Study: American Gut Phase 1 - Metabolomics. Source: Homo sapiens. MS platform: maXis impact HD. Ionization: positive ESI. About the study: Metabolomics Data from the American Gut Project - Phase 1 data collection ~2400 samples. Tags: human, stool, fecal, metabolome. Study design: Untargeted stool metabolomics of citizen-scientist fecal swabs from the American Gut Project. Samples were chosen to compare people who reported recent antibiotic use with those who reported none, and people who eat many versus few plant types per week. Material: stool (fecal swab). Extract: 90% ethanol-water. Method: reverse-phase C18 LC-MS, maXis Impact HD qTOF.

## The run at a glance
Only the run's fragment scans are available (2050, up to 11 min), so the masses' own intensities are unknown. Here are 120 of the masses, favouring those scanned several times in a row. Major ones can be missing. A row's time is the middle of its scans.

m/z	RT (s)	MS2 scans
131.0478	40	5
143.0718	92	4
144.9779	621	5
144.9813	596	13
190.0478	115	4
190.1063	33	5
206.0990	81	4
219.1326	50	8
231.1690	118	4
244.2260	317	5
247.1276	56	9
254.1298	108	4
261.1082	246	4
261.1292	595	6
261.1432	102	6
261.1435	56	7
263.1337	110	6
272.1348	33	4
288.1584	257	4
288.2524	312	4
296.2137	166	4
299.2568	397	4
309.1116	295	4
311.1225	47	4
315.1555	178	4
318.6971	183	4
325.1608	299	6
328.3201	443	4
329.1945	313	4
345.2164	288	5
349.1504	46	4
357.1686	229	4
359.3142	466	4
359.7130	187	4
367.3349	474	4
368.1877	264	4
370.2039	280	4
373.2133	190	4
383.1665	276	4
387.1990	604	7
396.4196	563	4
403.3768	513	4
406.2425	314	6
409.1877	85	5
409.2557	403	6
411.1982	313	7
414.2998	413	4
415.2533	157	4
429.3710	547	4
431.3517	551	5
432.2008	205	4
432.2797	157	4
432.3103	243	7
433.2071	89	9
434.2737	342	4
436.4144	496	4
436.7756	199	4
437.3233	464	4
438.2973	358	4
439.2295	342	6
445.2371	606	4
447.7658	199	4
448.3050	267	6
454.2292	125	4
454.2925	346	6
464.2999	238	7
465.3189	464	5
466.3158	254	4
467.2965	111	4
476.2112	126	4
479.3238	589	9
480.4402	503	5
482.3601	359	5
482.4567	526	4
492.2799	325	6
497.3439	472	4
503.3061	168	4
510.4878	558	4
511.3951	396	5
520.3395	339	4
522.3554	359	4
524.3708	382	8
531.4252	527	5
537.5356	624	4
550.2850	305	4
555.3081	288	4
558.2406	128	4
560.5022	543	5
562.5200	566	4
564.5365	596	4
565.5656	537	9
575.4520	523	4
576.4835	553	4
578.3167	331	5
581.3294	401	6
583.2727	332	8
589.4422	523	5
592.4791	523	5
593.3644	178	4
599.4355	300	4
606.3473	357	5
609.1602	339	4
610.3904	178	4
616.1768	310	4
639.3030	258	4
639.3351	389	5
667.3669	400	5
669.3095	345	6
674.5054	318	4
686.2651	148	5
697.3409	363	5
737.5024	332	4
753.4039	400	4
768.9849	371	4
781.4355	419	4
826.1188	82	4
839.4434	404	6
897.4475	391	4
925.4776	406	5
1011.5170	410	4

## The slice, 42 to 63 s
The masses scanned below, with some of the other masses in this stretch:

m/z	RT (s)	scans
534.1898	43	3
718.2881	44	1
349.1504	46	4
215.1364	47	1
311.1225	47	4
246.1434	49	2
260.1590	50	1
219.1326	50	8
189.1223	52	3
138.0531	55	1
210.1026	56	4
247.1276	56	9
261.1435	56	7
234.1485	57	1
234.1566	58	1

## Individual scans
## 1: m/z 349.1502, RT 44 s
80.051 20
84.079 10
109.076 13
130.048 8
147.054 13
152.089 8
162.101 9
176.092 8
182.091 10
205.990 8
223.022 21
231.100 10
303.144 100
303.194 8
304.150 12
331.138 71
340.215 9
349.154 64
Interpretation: Mass differences fit H2O to 331.138, CH2O2 to 303.144. Fragments with one fitting formula: 109.076 C6H9N2+, 84.079 C5H10N+. Formula: undetermined. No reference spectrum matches.

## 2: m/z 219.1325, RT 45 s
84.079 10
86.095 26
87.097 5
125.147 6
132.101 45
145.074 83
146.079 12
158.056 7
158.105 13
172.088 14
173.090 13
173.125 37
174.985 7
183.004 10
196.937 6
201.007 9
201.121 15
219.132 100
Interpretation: Ion C9H19N2O4+, likely [M+H]+ of C9H18N2O4; structure open.

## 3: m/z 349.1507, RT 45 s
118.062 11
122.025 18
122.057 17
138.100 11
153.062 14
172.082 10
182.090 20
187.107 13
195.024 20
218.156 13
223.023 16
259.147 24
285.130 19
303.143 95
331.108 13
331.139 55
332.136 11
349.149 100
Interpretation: Ion C16H21N4O5+, likely [M+H]+ of C16H20N4O5; structure open. This scan alone may not settle the call.
Fragment ions: 349.149 = precursor | 331.139 = C16H19N4O4+ loss of H2O | 303.143 = C15H19N4O3+ loss of CH2O2 | 187.107 = C8H15N2O3+ | 182.090 = C8H12N3O2+ | 138.100 = C7H12N3+

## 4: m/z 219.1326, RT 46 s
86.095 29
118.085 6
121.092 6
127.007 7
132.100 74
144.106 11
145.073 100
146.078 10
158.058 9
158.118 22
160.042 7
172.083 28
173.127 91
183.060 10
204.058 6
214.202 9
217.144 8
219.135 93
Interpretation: Mass differences fit CH2O2 to 173.127. Formula candidates: C9H19N2O4+, score 0.78. If right, neutral C9H18N2O4, [M+H]+. If C9H19N2O4+: peaks explained: 173.127 C8H17N2O2+, 132.100 C6H14NO2+, 118.085 C5H12NO2+, 86.095 C5H12N+. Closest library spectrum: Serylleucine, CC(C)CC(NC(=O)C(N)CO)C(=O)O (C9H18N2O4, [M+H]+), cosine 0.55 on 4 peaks; too weak to name it.

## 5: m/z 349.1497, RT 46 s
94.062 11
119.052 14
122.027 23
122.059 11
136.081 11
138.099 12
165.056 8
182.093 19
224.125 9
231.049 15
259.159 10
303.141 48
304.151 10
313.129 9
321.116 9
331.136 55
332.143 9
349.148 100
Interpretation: Tentative composition C16H21N4O5+.
Fragment ions: 349.148 = precursor | 331.136 = C16H19N4O4+ loss of H2O | 321.116 = C14H17N4O5+ loss of C2H4 | 313.129 = C16H17N4O3+ loss of 2 H2O | 303.141 = C15H19N4O3+ loss of CH2O2 | 231.049 = C10H7N4O3+ | 122.059 = C7H8NO+

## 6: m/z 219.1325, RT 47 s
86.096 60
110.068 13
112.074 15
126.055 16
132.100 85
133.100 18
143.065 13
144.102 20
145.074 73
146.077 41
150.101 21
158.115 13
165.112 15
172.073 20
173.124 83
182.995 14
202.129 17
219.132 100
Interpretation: Ion C9H19N2O4+, likely [M+H]+ of C9H18N2O4; structure open.

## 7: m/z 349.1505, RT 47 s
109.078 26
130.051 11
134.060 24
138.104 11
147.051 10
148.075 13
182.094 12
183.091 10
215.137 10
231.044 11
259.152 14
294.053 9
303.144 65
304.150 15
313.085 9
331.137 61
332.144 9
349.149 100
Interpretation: Ion C16H21N4O5+, likely [M+H]+ of C16H20N4O5; structure open. This scan alone may not settle the call.
Fragment ions: 349.149 = precursor | 331.137 = C16H19N4O4+ loss of H2O | 303.144 = C15H19N4O3+ loss of CH2O2 | 259.152 = C14H19N4O+ loss of C2H2O4 | 183.091 = C12H11N2+ | 182.094 = C13H12N+ | 148.075 = C9H10NO+ | 134.060 = C8H8NO+

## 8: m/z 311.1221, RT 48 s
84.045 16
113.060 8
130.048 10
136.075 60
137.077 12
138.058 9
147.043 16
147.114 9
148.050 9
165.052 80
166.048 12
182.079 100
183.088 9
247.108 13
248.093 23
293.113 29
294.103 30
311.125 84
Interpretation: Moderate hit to Glutamyltyrosine, NC(CCC(O)=NC(Cc1ccc(O)cc1)C(=O)O)C(=O)O; C14H18N2O6 as [M+H]+. The formula is firmer than the structure.
Fragment ions: 182.079 = C9H12NO3+ | 165.052 = C9H9O3+ | 147.043 = C9H7O2+ | 136.075 = C8H10NO+ | 130.048 = C5H8NO3+

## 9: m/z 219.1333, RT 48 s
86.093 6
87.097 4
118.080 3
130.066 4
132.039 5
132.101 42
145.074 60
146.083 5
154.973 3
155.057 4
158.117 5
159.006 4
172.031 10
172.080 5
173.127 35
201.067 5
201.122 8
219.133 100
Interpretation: Composition C9H19N2O4+; not identified further. Likely class: Carboxylic acids and derivatives.
Fragment ions: 219.133 = precursor | 201.122 = C9H17N2O3+ loss of H2O | 173.127 = C8H17N2O2+ loss of CH2O2 | 158.117 = C8H16NO2+ loss of CH3NO2 | 132.101 = C6H14NO2+ loss of C3H5NO2

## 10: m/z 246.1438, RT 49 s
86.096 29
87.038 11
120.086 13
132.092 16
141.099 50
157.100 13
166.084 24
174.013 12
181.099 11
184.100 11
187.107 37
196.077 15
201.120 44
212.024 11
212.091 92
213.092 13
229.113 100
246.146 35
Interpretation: Tentative composition C10H20N3O4+. Much of the strong signal is not assigned to this ion.

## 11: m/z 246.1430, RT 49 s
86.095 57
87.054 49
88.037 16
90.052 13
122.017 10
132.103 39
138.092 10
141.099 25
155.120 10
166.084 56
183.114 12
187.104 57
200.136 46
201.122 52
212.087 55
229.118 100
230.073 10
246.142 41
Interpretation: Composition C10H20N3O4+; not identified further. This scan alone may not settle the call.

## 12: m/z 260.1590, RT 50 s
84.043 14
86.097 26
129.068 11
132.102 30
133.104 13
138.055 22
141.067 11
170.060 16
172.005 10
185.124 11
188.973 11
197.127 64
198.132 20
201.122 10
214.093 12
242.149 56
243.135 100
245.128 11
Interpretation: Composition C11H22N3O4+; not identified further.

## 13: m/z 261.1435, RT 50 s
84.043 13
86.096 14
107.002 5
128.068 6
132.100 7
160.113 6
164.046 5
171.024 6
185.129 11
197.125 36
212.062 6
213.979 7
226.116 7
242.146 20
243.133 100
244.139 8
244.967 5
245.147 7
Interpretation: Tentatively gamma-Glutamylleucine, CC(C)CC(NC(=O)CCC(N)C(=O)O)C(=O)O or a related isomer (C11H20N2O5, [M+H]+).
Structure candidates for C11H20N2O5 [M+H]+, most likely first: gamma-Glutamylleucine, CC(C)CC(NC(=O)CCC(N)C(=O)O)C(=O)O 0.45 | none of these 0.55
Fragment ions: 243.133 = C11H19N2O4+ loss of H2O | 132.100 = C6H14NO2+ | 86.096 = C5H12N+ | 84.043 = C4H6NO+

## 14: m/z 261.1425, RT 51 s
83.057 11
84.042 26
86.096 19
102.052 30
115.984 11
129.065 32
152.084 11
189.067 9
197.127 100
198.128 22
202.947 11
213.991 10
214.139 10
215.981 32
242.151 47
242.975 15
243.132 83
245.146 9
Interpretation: Ion C11H21N2O5+, likely [M+H]+ of C11H20N2O5; structure open. Likely class: Carboxylic acids and derivatives.
Structure candidates for C11H20N2O5 [M+H]+, most likely first: gamma-Glutamylleucine, CC(C)CC(NC(=O)CCC(N)C(=O)O)C(=O)O 0.15 | none of these 0.85
Fragment ions: 243.132 = C11H19N2O4+ loss of H2O | 197.127 = C10H17N2O2+ loss of CH2O2 + H2O | 129.065 = C5H9N2O2+ | 86.096 = C5H12N+

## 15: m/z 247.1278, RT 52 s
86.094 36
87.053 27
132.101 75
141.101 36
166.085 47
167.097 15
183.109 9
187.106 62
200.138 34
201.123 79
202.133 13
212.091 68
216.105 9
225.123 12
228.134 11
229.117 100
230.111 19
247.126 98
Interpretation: Tentatively aspartylleucine, CC(C)CC(NC(=O)C(N)CC(=O)O)C(=O)O or a related isomer (C10H18N2O5, [M+H]+). Likely class: Carboxylic acids and derivatives.
Fragment ions: 247.126 = precursor | 229.117 = C10H17N2O4+ loss of H2O | 212.091 = C10H14NO4+ loss of H2O + NH3 | 201.123 = C9H17N2O3+ loss of CH2O2 | 187.106 = C8H15N2O3+ loss of C2H4O2 | 166.085 = C9H12NO2+ | 141.101 = C7H13N2O+ | 132.101 = C6H14NO2+

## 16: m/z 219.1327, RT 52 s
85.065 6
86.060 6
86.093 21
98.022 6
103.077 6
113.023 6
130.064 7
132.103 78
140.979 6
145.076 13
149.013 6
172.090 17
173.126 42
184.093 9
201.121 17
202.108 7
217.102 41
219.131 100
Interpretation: Composition C9H19N2O4+; not identified further.

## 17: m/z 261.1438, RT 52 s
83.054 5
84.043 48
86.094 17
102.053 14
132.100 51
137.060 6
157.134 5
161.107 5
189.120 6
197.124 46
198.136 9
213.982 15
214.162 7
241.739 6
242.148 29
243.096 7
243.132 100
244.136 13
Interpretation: Ion C11H21N2O5+, likely [M+H]+ of C11H20N2O5; structure open. This scan alone may not settle the call.
Fragment ions: 243.132 = C11H19N2O4+ loss of H2O | 161.107 = C10H13N2+ | 137.060 = C8H9O2+ | 132.100 = C6H14NO2+ | 102.053 = C4H8NO2+ | 84.043 = C4H6NO+

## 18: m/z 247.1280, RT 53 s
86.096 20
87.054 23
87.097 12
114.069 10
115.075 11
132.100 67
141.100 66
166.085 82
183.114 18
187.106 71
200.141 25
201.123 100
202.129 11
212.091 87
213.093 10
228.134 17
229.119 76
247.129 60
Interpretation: Tentatively aspartylleucine, CC(C)CC(NC(=O)C(N)CC(=O)O)C(=O)O or a related isomer (C10H18N2O5, [M+H]+). Likely class: Carboxylic acids and derivatives.
Fragment ions: 247.129 = precursor | 212.091 = C10H14NO4+ loss of H2O + NH3 | 201.123 = C9H17N2O3+ loss of CH2O2 | 187.106 = C8H15N2O3+ loss of C2H4O2 | 166.085 = C9H12NO2+ | 141.100 = C7H13N2O+ | 132.100 = C6H14NO2+ | 115.075 = C6H11O2+ | 87.054 = C3H7N2O+ | 86.096 = C5H12N+

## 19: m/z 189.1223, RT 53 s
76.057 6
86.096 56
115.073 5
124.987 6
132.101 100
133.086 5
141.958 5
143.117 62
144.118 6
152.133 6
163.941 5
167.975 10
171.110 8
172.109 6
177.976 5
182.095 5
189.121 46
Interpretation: Ion C8H17N2O3+, likely [M+H]+ of C8H16N2O3; structure open. Likely class: Carboxylic acids and derivatives. This scan alone may not settle the call.
Structure candidates for C8H16N2O3 [M+H]+, most likely first: Gly-Ile, CCC(C)C(NC(=O)CN)C(=O)O 0.15 | none of these 0.85
Fragment ions: 189.121 = precursor | 143.117 = C7H15N2O+ loss of CH2O2 | 133.086 = C6H13O3+ loss of C2H4N2 | 132.101 = C6H14NO2+ loss of C2H3NO | 86.096 = C5H12N+

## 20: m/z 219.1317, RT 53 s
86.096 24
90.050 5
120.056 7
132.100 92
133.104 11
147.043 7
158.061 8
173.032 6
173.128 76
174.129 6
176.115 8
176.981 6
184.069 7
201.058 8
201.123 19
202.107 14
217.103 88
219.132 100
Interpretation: Tentatively Serylleucine, CC(C)CC(NC(=O)C(N)CO)C(=O)O or a related isomer (C9H18N2O4, [M+H]+). This scan alone may not settle the call.
Structure candidates for C9H18N2O4 [M+H]+, most likely first: Serylleucine, CC(C)CC(NC(=O)C(N)CO)C(=O)O 0.20 | CC(C)CC(NC(=O)C(O)CN)C(=O)O 0.04 | none of these 0.76
Fragment ions: 219.132 = precursor | 202.107 = C9H16NO4+ loss of NH3 | 201.123 = C9H17N2O3+ loss of H2O | 173.128 = C8H17N2O2+ loss of CH2O2 | 132.100 = C6H14NO2+ loss of C3H5NO2 | 86.096 = C5H12N+

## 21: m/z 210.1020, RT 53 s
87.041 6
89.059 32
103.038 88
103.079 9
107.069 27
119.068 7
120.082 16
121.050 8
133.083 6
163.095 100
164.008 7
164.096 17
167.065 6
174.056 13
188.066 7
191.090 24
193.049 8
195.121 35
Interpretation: Formula: undetermined. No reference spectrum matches.

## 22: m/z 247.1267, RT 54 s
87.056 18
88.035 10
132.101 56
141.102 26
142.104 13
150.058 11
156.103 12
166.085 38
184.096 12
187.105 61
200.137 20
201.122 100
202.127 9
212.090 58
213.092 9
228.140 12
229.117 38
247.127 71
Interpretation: Tentatively aspartylleucine, CC(C)CC(NC(=O)C(N)CC(=O)O)C(=O)O or a related isomer (C10H18N2O5, [M+H]+). Likely class: Carboxylic acids and derivatives.
Fragment ions: 247.127 = precursor | 229.117 = C10H17N2O4+ loss of H2O | 212.090 = C10H14NO4+ loss of H2O + NH3 | 201.122 = C9H17N2O3+ loss of CH2O2 | 187.105 = C8H15N2O3+ loss of C2H4O2 | 184.096 = C9H14NO3+ loss of CH5NO2 | 166.085 = C9H12NO2+ | 141.102 = C7H13N2O+ | 132.101 = C6H14NO2+ | 87.056 = C3H7N2O+

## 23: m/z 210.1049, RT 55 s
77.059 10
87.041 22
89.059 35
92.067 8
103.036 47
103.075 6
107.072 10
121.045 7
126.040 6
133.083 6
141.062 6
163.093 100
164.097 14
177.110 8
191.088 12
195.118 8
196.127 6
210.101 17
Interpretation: Formula: undetermined. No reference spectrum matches.

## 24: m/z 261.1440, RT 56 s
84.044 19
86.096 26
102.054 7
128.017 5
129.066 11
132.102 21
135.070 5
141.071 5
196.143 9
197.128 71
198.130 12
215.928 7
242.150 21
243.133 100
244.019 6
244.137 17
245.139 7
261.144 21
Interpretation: Ion C11H21N2O5+, likely [M+H]+ of C11H20N2O5; structure open. This scan alone may not settle the call.
Structure candidates for C11H20N2O5 [M+H]+, most likely first: gamma-Glutamylleucine, CC(C)CC(NC(=O)CCC(N)C(=O)O)C(=O)O 0.20 | none of these 0.80
Fragment ions: 261.144 = precursor | 243.133 = C11H19N2O4+ loss of H2O | 197.128 = C10H17N2O2+ loss of CH2O2 + H2O | 102.054 = C4H8NO2+ | 86.096 = C5H12N+ | 84.044 = C4H6NO+

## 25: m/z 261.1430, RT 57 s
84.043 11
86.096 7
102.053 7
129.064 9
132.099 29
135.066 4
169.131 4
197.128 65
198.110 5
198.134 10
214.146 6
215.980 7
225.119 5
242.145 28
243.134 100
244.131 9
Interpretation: Ion C11H21N2O5+, likely [M+H]+ of C11H20N2O5; structure open. Likely class: Carboxylic acids and derivatives.
Structure candidates for C11H20N2O5 [M+H]+, most likely first: Glu-Leu, CC(C)CC(NC(=O)C(N)CCC(=O)O)C(=O)O 0.17 | glutamylisoleucine, CCC(C)C(NC(=O)C(N)CCC(=O)O)C(=O)O 0.14 | gamma-Glutamylleucine, CC(C)CC(NC(=O)CCC(N)C(=O)O)C(=O)O 0.05 | none of these 0.64
Fragment ions: 243.134 = C11H19N2O4+ loss of H2O | 198.110 = C10H16NO3+ loss of CH5NO2 | 197.128 = C10H17N2O2+ loss of CH2O2 + H2O | 169.131 = C9H17N2O+ loss of C2H4O4 | 129.064 = C5H9N2O2+ | 86.096 = C5H12N+ | 84.043 = C4H6NO+

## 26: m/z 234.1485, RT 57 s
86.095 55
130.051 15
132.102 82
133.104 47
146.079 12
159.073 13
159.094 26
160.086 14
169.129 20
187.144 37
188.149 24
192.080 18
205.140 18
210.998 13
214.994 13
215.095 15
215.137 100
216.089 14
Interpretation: Tentative composition C14H20NO2+.

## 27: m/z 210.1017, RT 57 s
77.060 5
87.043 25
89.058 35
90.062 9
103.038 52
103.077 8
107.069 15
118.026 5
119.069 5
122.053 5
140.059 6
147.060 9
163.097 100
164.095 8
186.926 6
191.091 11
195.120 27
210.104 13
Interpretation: Fragments with one fitting formula: 77.060 C3H9O2+. Formula: undetermined. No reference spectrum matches.

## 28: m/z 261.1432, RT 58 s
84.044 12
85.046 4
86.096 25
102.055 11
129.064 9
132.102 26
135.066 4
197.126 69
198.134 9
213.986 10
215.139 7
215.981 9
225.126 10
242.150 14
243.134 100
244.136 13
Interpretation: Ion C11H21N2O5+, likely [M+H]+ of C11H20N2O5; structure open. Likely class: Carboxylic acids and derivatives.
Structure candidates for C11H20N2O5 [M+H]+, most likely first: Glu-Leu, CC(C)CC(NC(=O)C(N)CCC(=O)O)C(=O)O 0.17 | glutamylisoleucine, CCC(C)C(NC(=O)C(N)CCC(=O)O)C(=O)O 0.14 | gamma-Glutamylleucine, CC(C)CC(NC(=O)CCC(N)C(=O)O)C(=O)O 0.05 | none of these 0.64
Fragment ions: 215.139 = C10H19N2O3+ loss of CH2O2 | 197.126 = C10H17N2O2+ loss of CH2O2 + H2O | 132.102 = C6H14NO2+ | 129.064 = C5H9N2O2+ | 102.055 = C4H8NO2+ | 86.096 = C5H12N+ | 84.044 = C4H6NO+

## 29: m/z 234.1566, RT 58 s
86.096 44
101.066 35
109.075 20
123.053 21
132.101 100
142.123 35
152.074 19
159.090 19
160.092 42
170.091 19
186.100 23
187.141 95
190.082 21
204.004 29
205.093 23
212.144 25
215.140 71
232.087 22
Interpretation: Fragments with one fitting formula: 159.090 C10H11N2+, 109.075 C6H9N2+, 86.096 C5H12N+. Often a marker: 159.090 (tryptophan immonium), 86.096 (leucine or isoleucine immonium); isomers are possible. Formula: undetermined. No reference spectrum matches.

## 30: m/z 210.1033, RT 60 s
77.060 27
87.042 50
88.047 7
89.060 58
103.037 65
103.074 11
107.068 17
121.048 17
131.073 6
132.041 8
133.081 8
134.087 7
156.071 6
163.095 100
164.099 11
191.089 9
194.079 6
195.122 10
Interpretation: Formula: undetermined. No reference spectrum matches.

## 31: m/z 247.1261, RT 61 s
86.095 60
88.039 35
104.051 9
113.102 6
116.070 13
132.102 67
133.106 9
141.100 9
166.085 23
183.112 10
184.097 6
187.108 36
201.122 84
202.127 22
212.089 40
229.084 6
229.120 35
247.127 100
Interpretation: Tentatively aspartylleucine, CC(C)CC(NC(=O)C(N)CC(=O)O)C(=O)O or a related isomer (C10H18N2O5, [M+H]+). Likely class: Carboxylic acids and derivatives.
Fragment ions: 247.127 = precursor | 212.089 = C10H14NO4+ loss of H2O + NH3 | 201.122 = C9H17N2O3+ loss of CH2O2 | 183.112 = C9H15N2O2+ loss of CH2O2 + H2O | 166.085 = C9H12NO2+ | 141.100 = C7H13N2O+ | 116.070 = C5H10NO2+ | 88.039 = C3H6NO2+ | 86.095 = C5H12N+

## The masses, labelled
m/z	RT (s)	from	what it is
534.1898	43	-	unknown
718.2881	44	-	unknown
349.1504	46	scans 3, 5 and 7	probably C16H20N4O5 [M+H]+
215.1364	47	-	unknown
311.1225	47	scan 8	tentatively Glutamyltyrosine or an isomer, C14H18N2O6 [M+H]+
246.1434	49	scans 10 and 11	tentatively C10H20N3O4+ (the spectrum may be mixed)
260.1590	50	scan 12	probably C11H22N3O4+
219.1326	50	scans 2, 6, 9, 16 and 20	tentatively Serylleucine or an isomer, C9H18N2O4 [M+H]+
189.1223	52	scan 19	probably C8H16N2O3 [M+H]+
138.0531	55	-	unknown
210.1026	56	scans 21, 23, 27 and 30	unknown
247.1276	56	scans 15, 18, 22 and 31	tentatively aspartylleucine or an isomer, C10H18N2O5 [M+H]+
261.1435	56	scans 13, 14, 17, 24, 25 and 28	tentatively gamma-Glutamylleucine or an isomer, C11H20N2O5 [M+H]+
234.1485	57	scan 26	tentatively C14H20NO2+
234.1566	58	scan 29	unknown